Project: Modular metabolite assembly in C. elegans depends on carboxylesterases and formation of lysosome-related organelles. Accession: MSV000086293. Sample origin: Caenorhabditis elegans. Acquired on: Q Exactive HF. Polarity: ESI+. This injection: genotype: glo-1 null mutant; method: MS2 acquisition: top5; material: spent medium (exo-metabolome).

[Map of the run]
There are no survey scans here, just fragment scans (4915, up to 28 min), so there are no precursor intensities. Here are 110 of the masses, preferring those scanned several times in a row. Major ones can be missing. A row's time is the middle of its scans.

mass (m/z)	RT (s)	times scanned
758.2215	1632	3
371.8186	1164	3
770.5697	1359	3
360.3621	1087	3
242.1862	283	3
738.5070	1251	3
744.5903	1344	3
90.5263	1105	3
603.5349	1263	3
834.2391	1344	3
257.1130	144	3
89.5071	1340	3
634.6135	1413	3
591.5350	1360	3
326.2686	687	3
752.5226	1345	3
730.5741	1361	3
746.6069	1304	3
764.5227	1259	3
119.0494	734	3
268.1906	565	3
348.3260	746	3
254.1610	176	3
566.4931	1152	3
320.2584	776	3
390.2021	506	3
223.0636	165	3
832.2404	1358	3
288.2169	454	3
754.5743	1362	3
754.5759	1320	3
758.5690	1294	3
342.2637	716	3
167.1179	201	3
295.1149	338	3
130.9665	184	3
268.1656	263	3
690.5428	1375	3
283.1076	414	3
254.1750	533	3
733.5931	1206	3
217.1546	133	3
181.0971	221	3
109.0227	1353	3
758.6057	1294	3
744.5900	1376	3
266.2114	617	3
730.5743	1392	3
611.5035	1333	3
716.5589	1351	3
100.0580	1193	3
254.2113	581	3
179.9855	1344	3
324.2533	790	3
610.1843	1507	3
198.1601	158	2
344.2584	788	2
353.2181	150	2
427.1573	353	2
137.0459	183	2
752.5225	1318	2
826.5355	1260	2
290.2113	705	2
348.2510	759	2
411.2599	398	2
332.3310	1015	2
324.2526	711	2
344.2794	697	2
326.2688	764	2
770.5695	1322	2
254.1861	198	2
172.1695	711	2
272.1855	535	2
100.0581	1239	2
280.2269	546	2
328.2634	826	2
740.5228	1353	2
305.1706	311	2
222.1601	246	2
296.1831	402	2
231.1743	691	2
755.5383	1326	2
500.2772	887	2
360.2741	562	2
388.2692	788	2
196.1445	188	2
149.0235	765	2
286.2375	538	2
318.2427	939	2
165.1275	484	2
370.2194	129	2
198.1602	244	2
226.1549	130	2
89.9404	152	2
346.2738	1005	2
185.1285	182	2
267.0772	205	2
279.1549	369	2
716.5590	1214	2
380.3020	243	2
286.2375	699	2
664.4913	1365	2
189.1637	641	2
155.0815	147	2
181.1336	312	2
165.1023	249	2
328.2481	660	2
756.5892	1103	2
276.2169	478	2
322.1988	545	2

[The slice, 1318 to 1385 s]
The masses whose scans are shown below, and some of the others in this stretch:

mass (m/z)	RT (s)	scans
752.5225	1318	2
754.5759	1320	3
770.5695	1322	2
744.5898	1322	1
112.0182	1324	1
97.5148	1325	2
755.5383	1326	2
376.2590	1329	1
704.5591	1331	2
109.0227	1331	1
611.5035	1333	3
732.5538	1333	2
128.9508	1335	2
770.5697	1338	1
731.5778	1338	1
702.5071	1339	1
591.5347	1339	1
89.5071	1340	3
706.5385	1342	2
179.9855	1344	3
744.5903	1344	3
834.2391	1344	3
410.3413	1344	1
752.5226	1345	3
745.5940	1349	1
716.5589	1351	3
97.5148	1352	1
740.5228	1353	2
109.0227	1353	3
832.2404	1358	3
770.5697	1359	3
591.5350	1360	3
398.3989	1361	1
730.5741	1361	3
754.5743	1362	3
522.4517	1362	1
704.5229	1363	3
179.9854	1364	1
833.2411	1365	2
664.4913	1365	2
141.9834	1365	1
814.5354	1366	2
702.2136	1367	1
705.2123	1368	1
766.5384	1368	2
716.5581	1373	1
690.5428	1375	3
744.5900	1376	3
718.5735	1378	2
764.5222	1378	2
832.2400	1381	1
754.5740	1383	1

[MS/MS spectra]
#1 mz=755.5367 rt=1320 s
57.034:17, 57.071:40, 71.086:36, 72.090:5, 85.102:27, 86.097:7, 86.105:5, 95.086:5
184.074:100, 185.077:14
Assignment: Low-mass fragments fit 95.086 C7H11+, 86.097 C5H12N+, 85.102 C6H13+, 71.086 C5H11+.

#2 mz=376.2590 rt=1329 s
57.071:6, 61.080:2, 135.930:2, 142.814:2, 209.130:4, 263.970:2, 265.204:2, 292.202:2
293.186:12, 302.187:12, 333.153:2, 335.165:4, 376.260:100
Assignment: [M+H]+ of C21H33N3O3; a weak lead is CC(C)(C)C(=O)Nc1cc(NC(=O)C(C)(C)C)cc(NC(=O)C(C)(C)C)c1 or something close to it.

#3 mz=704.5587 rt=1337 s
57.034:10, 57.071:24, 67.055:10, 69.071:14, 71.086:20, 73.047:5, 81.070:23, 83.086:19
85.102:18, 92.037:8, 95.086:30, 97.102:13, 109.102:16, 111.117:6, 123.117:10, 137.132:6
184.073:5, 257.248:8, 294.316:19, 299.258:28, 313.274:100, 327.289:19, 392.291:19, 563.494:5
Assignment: Composition C39H79NO7P+; not identified further. Class: Glycerophospholipids.
Peaks: 299.258 C18H35O3+; 294.316 C20H40N+; 257.248 C16H33O2+; 184.073 C5H15NO4P+; 137.132 C10H17+; 123.117 C9H15+; 111.117 C8H15+; 109.102 C8H13+; 97.102 C7H13+; 95.086 C7H11+; 85.102 C6H13+; 83.086 C6H11+; 81.070 C6H9+; 71.086 C5H11+; 69.071 C5H9+; 67.055 C5H7+; 57.071 C4H9+; 57.034 C3H5O+

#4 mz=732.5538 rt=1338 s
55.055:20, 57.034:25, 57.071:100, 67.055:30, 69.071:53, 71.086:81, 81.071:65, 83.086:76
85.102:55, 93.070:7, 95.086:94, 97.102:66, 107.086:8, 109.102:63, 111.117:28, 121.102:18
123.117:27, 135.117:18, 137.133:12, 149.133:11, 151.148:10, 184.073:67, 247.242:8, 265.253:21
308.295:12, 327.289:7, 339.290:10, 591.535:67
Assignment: Composition C40H79NO8P+; not identified further. Class: Glycerophospholipids.
Peaks: 247.242 C18H31+; 184.073 C5H15NO4P+; 151.148 C11H19+; 149.133 C11H17+; 137.133 C10H17+; 135.117 C10H15+; 123.117 C9H15+; 121.102 C9H13+; 111.117 C8H15+; 109.102 C8H13+; 107.086 C8H11+; 97.102 C7H13+; 95.086 C7H11+; 93.070 C7H9+; 85.102 C6H13+; 83.086 C6H11+; 81.071 C6H9+; 71.086 C5H11+; 69.071 C5H9+; 67.055 C5H7+; 57.071 C4H9+; 57.034 C3H5O+; 55.055 C4H7+

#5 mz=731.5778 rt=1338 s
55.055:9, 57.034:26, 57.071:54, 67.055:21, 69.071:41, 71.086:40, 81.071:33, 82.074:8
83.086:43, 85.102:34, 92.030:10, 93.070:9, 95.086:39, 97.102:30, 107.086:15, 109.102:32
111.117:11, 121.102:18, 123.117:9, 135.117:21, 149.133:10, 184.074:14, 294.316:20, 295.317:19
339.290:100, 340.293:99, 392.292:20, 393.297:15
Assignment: Composition C41H81NO7P+; not identified further. Class: Glycerophospholipids. What was isolated is the M+1 isotope of that ion.

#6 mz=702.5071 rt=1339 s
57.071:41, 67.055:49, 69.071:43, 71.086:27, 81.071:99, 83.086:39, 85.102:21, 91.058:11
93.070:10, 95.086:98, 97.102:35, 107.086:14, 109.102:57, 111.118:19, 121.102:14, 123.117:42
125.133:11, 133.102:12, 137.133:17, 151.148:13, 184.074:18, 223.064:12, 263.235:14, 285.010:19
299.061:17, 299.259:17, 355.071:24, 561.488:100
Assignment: Composition C38H73NO8P+; not identified further. Class: Glycerophospholipids.
Peaks: 299.259 C18H35O3+; 223.064 C14H9NO2+•; 184.074 C5H15NO4P+; 151.148 C11H19+; 137.133 C10H17+; 133.102 C10H13+; 125.133 C9H17+; 123.117 C9H15+; 121.102 C9H13+; 111.118 C8H15+; 109.102 C8H13+; 107.086 C8H11+; 97.102 C7H13+; 95.086 C7H11+; 93.070 C7H9+; 85.102 C6H13+; 83.086 C6H11+; 81.071 C6H9+; 71.086 C5H11+; 69.071 C5H9+; 67.055 C5H7+; 57.071 C4H9+

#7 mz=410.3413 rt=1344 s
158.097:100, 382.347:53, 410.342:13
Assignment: Tentative composition C28H44NO+.
Peaks: 410.342 C28H44NO+ (precursor); 382.347 C27H44N+ loss of CO; 158.097 C11H12N+
Possible structures for C28H43NO [M+H]+ (probability): 0.20 CC=C(C)C(=O)Nc1ccc(C2CCC(C3CCC(CCCCC)CC3)CC2)cc1; 0.04 C=CC(=O)Nc1ccc(C2CCC(C3CCC(CCCCC)CC3)CC2)cc1CC; 0.04 1-hexadecyl-3,9-dihydro-2H-indeno[2,1-b]pyridin-4-one, CCCCCCCCCCCCCCCCN1CCC(=O)C2=C1Cc1ccccc12; 0.03 CCCCCC1CCC(C2CCC(c3ccc(NC(=O)C=C(C)C)cc3)CC2)CC1; 0.69 none of these

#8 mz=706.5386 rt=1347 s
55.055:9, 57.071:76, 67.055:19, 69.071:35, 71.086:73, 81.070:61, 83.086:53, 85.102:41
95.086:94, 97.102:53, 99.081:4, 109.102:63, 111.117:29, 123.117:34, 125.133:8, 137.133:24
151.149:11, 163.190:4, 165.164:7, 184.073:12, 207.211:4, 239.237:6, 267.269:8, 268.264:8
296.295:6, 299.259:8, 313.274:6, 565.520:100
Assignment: Composition C38H77NO8P+; not identified further. Class: Glycerophospholipids.
Peaks: 565.520 C36H69O4+ loss of C2H8NO4P; 299.259 C18H35O3+; 268.264 C17H34NO+; 267.269 C18H35O+; 239.237 C16H31O+; 207.211 C15H27+; 184.073 C5H15NO4P+; 165.164 C12H21+; 151.149 C11H19+; 137.133 C10H17+; 125.133 C9H17+; 123.117 C9H15+; 111.117 C8H15+; 109.102 C8H13+; 99.081 C6H11O+; 97.102 C7H13+; 95.086 C7H11+; 85.102 C6H13+; 83.086 C6H11+; 81.070 C6H9+; 71.086 C5H11+; 69.071 C5H9+; 67.055 C5H7+; 57.071 C4H9+; 55.055 C4H7+

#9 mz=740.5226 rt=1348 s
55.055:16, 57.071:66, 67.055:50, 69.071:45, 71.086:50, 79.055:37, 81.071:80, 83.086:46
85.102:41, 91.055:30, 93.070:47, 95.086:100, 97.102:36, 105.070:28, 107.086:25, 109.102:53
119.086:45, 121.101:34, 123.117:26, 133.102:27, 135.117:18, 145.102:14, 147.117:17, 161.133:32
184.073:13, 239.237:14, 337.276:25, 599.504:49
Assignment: Composition C41H75NO8P+; not identified further. Class: Glycerophospholipids.
Peaks: 599.504 C39H67O4+ loss of C2H8NO4P; 337.276 C21H37O3+; 239.237 C16H31O+; 184.073 C5H15NO4P+; 161.133 C12H17+; 147.117 C11H15+; 145.102 C11H13+; 135.117 C10H15+; 133.102 C10H13+; 123.117 C9H15+; 121.101 C9H13+; 119.086 C9H11+; 109.102 C8H13+; 107.086 C8H11+; 105.070 C8H9+; 97.102 C7H13+; 95.086 C7H11+; 93.070 C7H9+; 91.055 C7H7+; 85.102 C6H13+; 83.086 C6H11+; 81.071 C6H9+; 79.055 C6H7+; 71.086 C5H11+; 69.071 C5H9+; 67.055 C5H7+; 57.071 C4H9+; 55.055 C4H7+

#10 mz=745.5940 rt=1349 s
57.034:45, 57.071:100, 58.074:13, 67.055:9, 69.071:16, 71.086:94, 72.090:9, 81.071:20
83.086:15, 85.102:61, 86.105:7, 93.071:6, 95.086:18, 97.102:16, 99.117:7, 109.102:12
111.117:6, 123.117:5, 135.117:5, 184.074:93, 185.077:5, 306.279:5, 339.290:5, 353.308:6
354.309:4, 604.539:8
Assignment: Low-mass fragments fit 123.117 C9H15+, 111.117 C8H15+, 109.102 C8H13+, 99.117 C7H15+, 97.102 C7H13+, 95.086 C7H11+, 93.071 C7H9+, 85.102 C6H13+, 83.086 C6H11+, 81.071 C6H9+, 71.086 C5H11+, 67.055 C5H7+.

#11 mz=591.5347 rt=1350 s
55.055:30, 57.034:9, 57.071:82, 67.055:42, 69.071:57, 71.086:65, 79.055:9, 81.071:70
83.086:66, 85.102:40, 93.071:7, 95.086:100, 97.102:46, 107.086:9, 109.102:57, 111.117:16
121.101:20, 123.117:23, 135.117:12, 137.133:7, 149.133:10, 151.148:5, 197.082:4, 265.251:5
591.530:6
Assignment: Likely formula C38H72O5 ([M+H-H2O]+, ion C38H71O4+). Class: Glycerolipids.
Peaks: 591.530 C38H71O4+ (precursor); 197.082 C10H13O4+; 151.148 C11H19+; 149.133 C11H17+; 137.133 C10H17+; 135.117 C10H15+; 123.117 C9H15+; 121.101 C9H13+; 111.117 C8H15+; 109.102 C8H13+; 107.086 C8H11+; 97.102 C7H13+; 95.086 C7H11+; 93.071 C7H9+; 85.102 C6H13+; 83.086 C6H11+; 81.071 C6H9+; 79.055 C6H7+; 71.086 C5H11+; 69.071 C5H9+; 67.055 C5H7+; 57.071 C4H9+; 57.034 C3H5O+; 55.055 C4H7+

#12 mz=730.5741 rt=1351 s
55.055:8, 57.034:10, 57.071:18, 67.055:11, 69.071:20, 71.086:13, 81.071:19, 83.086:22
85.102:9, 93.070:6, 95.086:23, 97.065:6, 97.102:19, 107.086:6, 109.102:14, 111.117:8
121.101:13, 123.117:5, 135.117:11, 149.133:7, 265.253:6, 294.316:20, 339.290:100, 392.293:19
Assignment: Composition C41H81NO7P+; not identified further. Class: Glycerophospholipids.
Peaks: 392.293 C24H40O4+•; 265.253 C18H33O+; 149.133 C11H17+; 135.117 C10H15+; 123.117 C9H15+; 121.101 C9H13+; 111.117 C8H15+; 109.102 C8H13+; 107.086 C8H11+; 97.102 C7H13+; 97.065 C6H9O+; 95.086 C7H11+; 93.070 C7H9+; 85.102 C6H13+; 83.086 C6H11+; 81.071 C6H9+; 71.086 C5H11+; 69.071 C5H9+; 67.055 C5H7+; 57.071 C4H9+; 57.034 C3H5O+; 55.055 C4H7+

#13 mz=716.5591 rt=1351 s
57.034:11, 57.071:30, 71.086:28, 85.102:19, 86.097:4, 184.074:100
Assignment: [M+H]+ of PC O-32:2, C40H78NO7P (rule-based lipid annotation). Sum composition; the individual chains are not resolved.
Peaks: 184.074 C5H15NO4P+; 86.097 C5H12N+; 85.102 C6H13+; 71.086 C5H11+; 57.071 C4H9+; 57.034 C3H5O+

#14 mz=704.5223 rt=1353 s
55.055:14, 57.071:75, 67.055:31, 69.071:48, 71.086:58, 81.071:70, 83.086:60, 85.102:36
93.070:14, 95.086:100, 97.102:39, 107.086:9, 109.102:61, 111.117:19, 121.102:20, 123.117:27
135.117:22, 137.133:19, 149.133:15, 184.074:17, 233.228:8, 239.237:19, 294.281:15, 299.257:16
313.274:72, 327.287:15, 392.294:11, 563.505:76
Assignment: Composition C38H75NO8P+; not identified further. Class: Glycerophospholipids.
Peaks: 563.505 C36H67O4+ loss of C2H8NO4P; 392.294 C20H43NO4P+; 294.281 C19H36NO+; 239.237 C16H31O+; 233.228 C17H29+; 184.074 C5H15NO4P+; 149.133 C11H17+; 137.133 C10H17+; 135.117 C10H15+; 123.117 C9H15+; 121.102 C9H13+; 111.117 C8H15+; 109.102 C8H13+; 107.086 C8H11+; 97.102 C7H13+; 95.086 C7H11+; 93.070 C7H9+; 85.102 C6H13+; 83.086 C6H11+; 81.071 C6H9+; 71.086 C5H11+; 69.071 C5H9+; 67.055 C5H7+; 57.071 C4H9+; 55.055 C4H7+

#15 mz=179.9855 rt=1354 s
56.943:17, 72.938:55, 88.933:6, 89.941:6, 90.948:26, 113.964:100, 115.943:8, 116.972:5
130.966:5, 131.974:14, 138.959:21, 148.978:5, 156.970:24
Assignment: Reads as iron adduct ion (FeC5H6N3O+).

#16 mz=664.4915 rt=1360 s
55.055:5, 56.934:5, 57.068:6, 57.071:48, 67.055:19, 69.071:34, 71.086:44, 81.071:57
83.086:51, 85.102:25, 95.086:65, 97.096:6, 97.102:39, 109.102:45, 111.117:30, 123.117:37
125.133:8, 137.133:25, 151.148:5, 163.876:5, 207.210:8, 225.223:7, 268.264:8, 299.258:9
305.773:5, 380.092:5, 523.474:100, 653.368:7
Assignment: Level 3: PE 30:0 | C35H70NO8P | [M+H]+. Sum composition; the individual chains are not resolved.
Peaks: 523.474 C33H63O4+ loss of C2H8NO4P; 268.264 C17H34NO+; 225.223 C15H29O+; 151.148 C11H19+; 137.133 C10H17+; 125.133 C9H17+; 123.117 C9H15+; 111.117 C8H15+; 109.102 C8H13+; 97.102 C7H13+; 95.086 C7H11+; 85.102 C6H13+; 83.086 C6H11+; 81.071 C6H9+; 71.086 C5H11+; 69.071 C5H9+; 67.055 C5H7+; 57.071 C4H9+; 55.055 C4H7+

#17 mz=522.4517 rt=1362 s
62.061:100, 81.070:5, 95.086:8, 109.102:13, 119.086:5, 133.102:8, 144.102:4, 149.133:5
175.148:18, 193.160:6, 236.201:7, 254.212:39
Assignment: Tentative composition C32H60NO4+.
Peaks: 254.212 C15H28NO2+; 236.201 C15H26NO+; 193.160 C13H21O+; 175.148 C13H19+; 149.133 C11H17+; 144.102 C7H14NO2+; 133.102 C10H13+; 119.086 C9H11+; 109.102 C8H13+; 95.086 C7H11+; 81.070 C6H9+; 62.061 C2H8NO+

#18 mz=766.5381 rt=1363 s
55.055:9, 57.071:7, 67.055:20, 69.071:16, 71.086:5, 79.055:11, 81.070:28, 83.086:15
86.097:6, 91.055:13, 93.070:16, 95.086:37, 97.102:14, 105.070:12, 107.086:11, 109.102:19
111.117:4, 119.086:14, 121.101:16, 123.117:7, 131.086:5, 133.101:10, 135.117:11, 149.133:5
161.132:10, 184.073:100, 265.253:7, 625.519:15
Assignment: Composition C43H77NO8P+; not identified further. Class: Glycerophospholipids.
Peaks: 265.253 C18H33O+; 184.073 C5H15NO4P+; 161.132 C12H17+; 149.133 C11H17+; 135.117 C10H15+; 133.101 C10H13+; 131.086 C10H11+; 123.117 C9H15+; 121.101 C9H13+; 119.086 C9H11+; 111.117 C8H15+; 109.102 C8H13+; 107.086 C8H11+; 105.070 C8H9+; 97.102 C7H13+; 95.086 C7H11+; 93.070 C7H9+; 91.055 C7H7+; 86.097 C5H12N+; 83.086 C6H11+; 81.070 C6H9+; 79.055 C6H7+; 71.086 C5H11+; 69.071 C5H9+; 67.055 C5H7+; 57.071 C4H9+; 55.055 C4H7+

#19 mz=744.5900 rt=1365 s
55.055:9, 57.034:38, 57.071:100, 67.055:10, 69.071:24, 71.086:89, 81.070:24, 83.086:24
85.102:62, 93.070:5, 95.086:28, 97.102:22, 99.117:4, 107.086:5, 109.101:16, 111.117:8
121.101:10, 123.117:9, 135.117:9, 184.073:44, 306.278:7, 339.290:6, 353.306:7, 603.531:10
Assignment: Likely formula C42H82NO7P ([M+H]+, ion C42H83NO7P+). Class: Glycerophospholipids.
Peaks: 353.306 C22H41O3+; 184.073 C5H15NO4P+; 135.117 C10H15+; 123.117 C9H15+; 121.101 C9H13+; 111.117 C8H15+; 109.101 C8H13+; 107.086 C8H11+; 99.117 C7H15+; 97.102 C7H13+; 95.086 C7H11+; 93.070 C7H9+; 85.102 C6H13+; 83.086 C6H11+; 81.070 C6H9+; 71.086 C5H11+; 69.071 C5H9+; 67.055 C5H7+; 57.071 C4H9+; 57.034 C3H5O+; 55.055 C4H7+

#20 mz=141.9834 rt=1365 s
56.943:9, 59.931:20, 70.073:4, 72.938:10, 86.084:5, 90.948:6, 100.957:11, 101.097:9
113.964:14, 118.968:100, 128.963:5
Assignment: Reads as inorganic or metal-containing ion.

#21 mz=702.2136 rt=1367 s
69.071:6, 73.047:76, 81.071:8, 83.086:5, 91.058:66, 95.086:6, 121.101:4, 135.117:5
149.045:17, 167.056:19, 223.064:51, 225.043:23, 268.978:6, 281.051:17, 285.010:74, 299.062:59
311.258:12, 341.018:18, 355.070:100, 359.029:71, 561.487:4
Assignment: Low-mass fragments fit 149.045 C5H9O5+, 95.086 C7H11+, 81.071 C6H9+, 69.071 C5H9+.

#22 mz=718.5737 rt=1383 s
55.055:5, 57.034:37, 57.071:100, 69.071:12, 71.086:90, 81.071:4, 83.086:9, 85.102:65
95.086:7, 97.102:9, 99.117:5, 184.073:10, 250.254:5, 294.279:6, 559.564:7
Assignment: Tentative composition C40H81NO7P+. Class: Glycerophospholipids.
Peaks: 294.279 C19H36NO+; 250.254 C17H32N+; 184.073 C5H15NO4P+; 99.117 C7H15+; 97.102 C7H13+; 95.086 C7H11+; 85.102 C6H13+; 83.086 C6H11+; 81.071 C6H9+; 71.086 C5H11+; 69.071 C5H9+; 57.071 C4H9+; 57.034 C3H5O+; 55.055 C4H7+

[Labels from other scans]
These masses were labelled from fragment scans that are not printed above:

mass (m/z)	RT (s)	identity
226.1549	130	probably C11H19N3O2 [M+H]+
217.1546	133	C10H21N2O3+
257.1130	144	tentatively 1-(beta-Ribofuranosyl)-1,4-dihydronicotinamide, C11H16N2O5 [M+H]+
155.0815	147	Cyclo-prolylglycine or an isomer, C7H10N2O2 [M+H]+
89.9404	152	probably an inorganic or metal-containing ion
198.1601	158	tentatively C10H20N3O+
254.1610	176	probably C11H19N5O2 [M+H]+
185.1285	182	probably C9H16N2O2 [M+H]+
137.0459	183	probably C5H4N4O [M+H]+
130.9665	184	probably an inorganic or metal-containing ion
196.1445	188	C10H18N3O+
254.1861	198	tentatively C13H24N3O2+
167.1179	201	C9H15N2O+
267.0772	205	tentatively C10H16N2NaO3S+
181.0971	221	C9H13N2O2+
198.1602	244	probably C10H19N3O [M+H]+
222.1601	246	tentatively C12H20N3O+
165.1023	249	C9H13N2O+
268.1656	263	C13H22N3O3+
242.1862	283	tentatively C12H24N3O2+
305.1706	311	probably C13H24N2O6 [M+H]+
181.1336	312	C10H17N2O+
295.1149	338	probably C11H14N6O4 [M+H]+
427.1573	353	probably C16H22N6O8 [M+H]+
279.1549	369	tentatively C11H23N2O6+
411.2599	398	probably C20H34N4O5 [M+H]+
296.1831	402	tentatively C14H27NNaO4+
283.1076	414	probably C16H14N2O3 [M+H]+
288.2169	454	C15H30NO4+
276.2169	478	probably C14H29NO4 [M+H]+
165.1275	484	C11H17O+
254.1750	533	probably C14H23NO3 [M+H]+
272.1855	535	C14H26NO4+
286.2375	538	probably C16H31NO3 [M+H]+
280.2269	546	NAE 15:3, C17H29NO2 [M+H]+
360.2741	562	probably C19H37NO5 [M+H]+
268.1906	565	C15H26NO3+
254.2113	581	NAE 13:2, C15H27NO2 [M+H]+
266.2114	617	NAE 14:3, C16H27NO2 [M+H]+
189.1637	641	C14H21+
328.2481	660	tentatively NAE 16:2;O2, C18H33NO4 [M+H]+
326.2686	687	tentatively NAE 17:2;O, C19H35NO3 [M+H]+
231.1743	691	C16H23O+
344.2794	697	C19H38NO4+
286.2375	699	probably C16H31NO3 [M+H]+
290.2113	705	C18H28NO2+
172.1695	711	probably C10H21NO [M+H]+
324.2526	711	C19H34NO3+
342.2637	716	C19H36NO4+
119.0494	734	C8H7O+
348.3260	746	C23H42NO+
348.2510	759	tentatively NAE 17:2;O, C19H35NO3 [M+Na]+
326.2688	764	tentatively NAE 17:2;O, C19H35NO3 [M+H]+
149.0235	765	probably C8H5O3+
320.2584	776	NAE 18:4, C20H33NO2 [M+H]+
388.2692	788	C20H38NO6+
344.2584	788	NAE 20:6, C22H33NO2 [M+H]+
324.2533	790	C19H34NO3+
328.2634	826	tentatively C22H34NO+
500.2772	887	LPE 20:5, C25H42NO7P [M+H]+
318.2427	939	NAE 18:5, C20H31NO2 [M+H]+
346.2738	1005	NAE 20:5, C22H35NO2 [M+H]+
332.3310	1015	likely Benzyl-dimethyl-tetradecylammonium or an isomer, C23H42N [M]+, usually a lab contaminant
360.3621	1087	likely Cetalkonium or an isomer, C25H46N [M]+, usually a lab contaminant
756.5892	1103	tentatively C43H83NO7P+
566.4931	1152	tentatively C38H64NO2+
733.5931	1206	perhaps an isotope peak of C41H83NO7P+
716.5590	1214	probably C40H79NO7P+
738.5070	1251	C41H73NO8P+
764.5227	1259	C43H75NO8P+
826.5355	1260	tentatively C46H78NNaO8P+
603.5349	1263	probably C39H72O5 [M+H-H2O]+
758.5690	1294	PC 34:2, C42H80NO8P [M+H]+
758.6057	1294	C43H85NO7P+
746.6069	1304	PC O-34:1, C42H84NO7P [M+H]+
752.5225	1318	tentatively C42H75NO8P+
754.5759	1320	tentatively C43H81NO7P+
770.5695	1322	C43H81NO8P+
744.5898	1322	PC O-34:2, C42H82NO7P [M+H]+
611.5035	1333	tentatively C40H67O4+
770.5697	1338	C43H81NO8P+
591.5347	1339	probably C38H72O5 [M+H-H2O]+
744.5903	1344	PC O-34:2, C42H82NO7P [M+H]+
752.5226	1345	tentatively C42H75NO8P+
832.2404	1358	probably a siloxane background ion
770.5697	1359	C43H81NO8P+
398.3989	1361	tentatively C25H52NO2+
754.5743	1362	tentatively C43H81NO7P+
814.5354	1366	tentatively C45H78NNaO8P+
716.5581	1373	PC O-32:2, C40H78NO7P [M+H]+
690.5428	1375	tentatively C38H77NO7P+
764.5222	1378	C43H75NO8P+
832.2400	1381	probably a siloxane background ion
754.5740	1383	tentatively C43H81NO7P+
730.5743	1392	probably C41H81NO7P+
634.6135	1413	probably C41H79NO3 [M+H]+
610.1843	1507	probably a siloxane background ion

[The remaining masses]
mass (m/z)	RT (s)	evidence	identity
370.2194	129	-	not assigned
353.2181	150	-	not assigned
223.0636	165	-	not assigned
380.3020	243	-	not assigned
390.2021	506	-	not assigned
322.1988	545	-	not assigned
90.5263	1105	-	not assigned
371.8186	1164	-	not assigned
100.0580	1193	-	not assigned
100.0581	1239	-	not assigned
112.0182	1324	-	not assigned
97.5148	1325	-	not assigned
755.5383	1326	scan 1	not assigned
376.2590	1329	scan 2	tentatively CC(C)(C)C(=O)Nc1cc(NC(=O)C(C)(C)C)cc(NC(=O)C(C)(C)C)c1 or an isomer, C21H33N3O3 [M+H]+, usually a lab contaminant
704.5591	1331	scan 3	C39H79NO7P+
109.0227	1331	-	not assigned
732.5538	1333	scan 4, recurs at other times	C40H79NO8P+ (perhaps background, or a peak's tail)
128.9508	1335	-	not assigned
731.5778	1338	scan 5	perhaps an isotope peak of C41H81NO7P+
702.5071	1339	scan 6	C38H73NO8P+
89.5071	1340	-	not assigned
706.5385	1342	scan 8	C38H77NO8P+
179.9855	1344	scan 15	probably an iron adduct ion
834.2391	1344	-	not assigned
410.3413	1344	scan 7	tentatively C28H44NO+
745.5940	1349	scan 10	not assigned
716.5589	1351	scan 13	PC O-32:2, C40H78NO7P [M+H]+
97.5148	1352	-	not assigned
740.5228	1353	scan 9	C41H75NO8P+
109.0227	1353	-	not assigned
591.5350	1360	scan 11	probably C38H72O5 [M+H-H2O]+
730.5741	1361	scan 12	C41H81NO7P+
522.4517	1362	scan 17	tentatively C32H60NO4+
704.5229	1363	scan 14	C38H75NO8P+
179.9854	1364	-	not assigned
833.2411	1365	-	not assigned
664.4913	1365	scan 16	PE 30:0, C35H70NO8P [M+H]+
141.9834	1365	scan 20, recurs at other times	probably an inorganic or metal-containing ion (perhaps background, or a peak's tail)
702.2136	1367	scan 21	not assigned
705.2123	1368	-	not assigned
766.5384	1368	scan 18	C43H77NO8P+
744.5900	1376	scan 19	probably C42H82NO7P [M+H]+
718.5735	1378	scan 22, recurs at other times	tentatively C40H81NO7P+ (perhaps background, or a peak's tail)
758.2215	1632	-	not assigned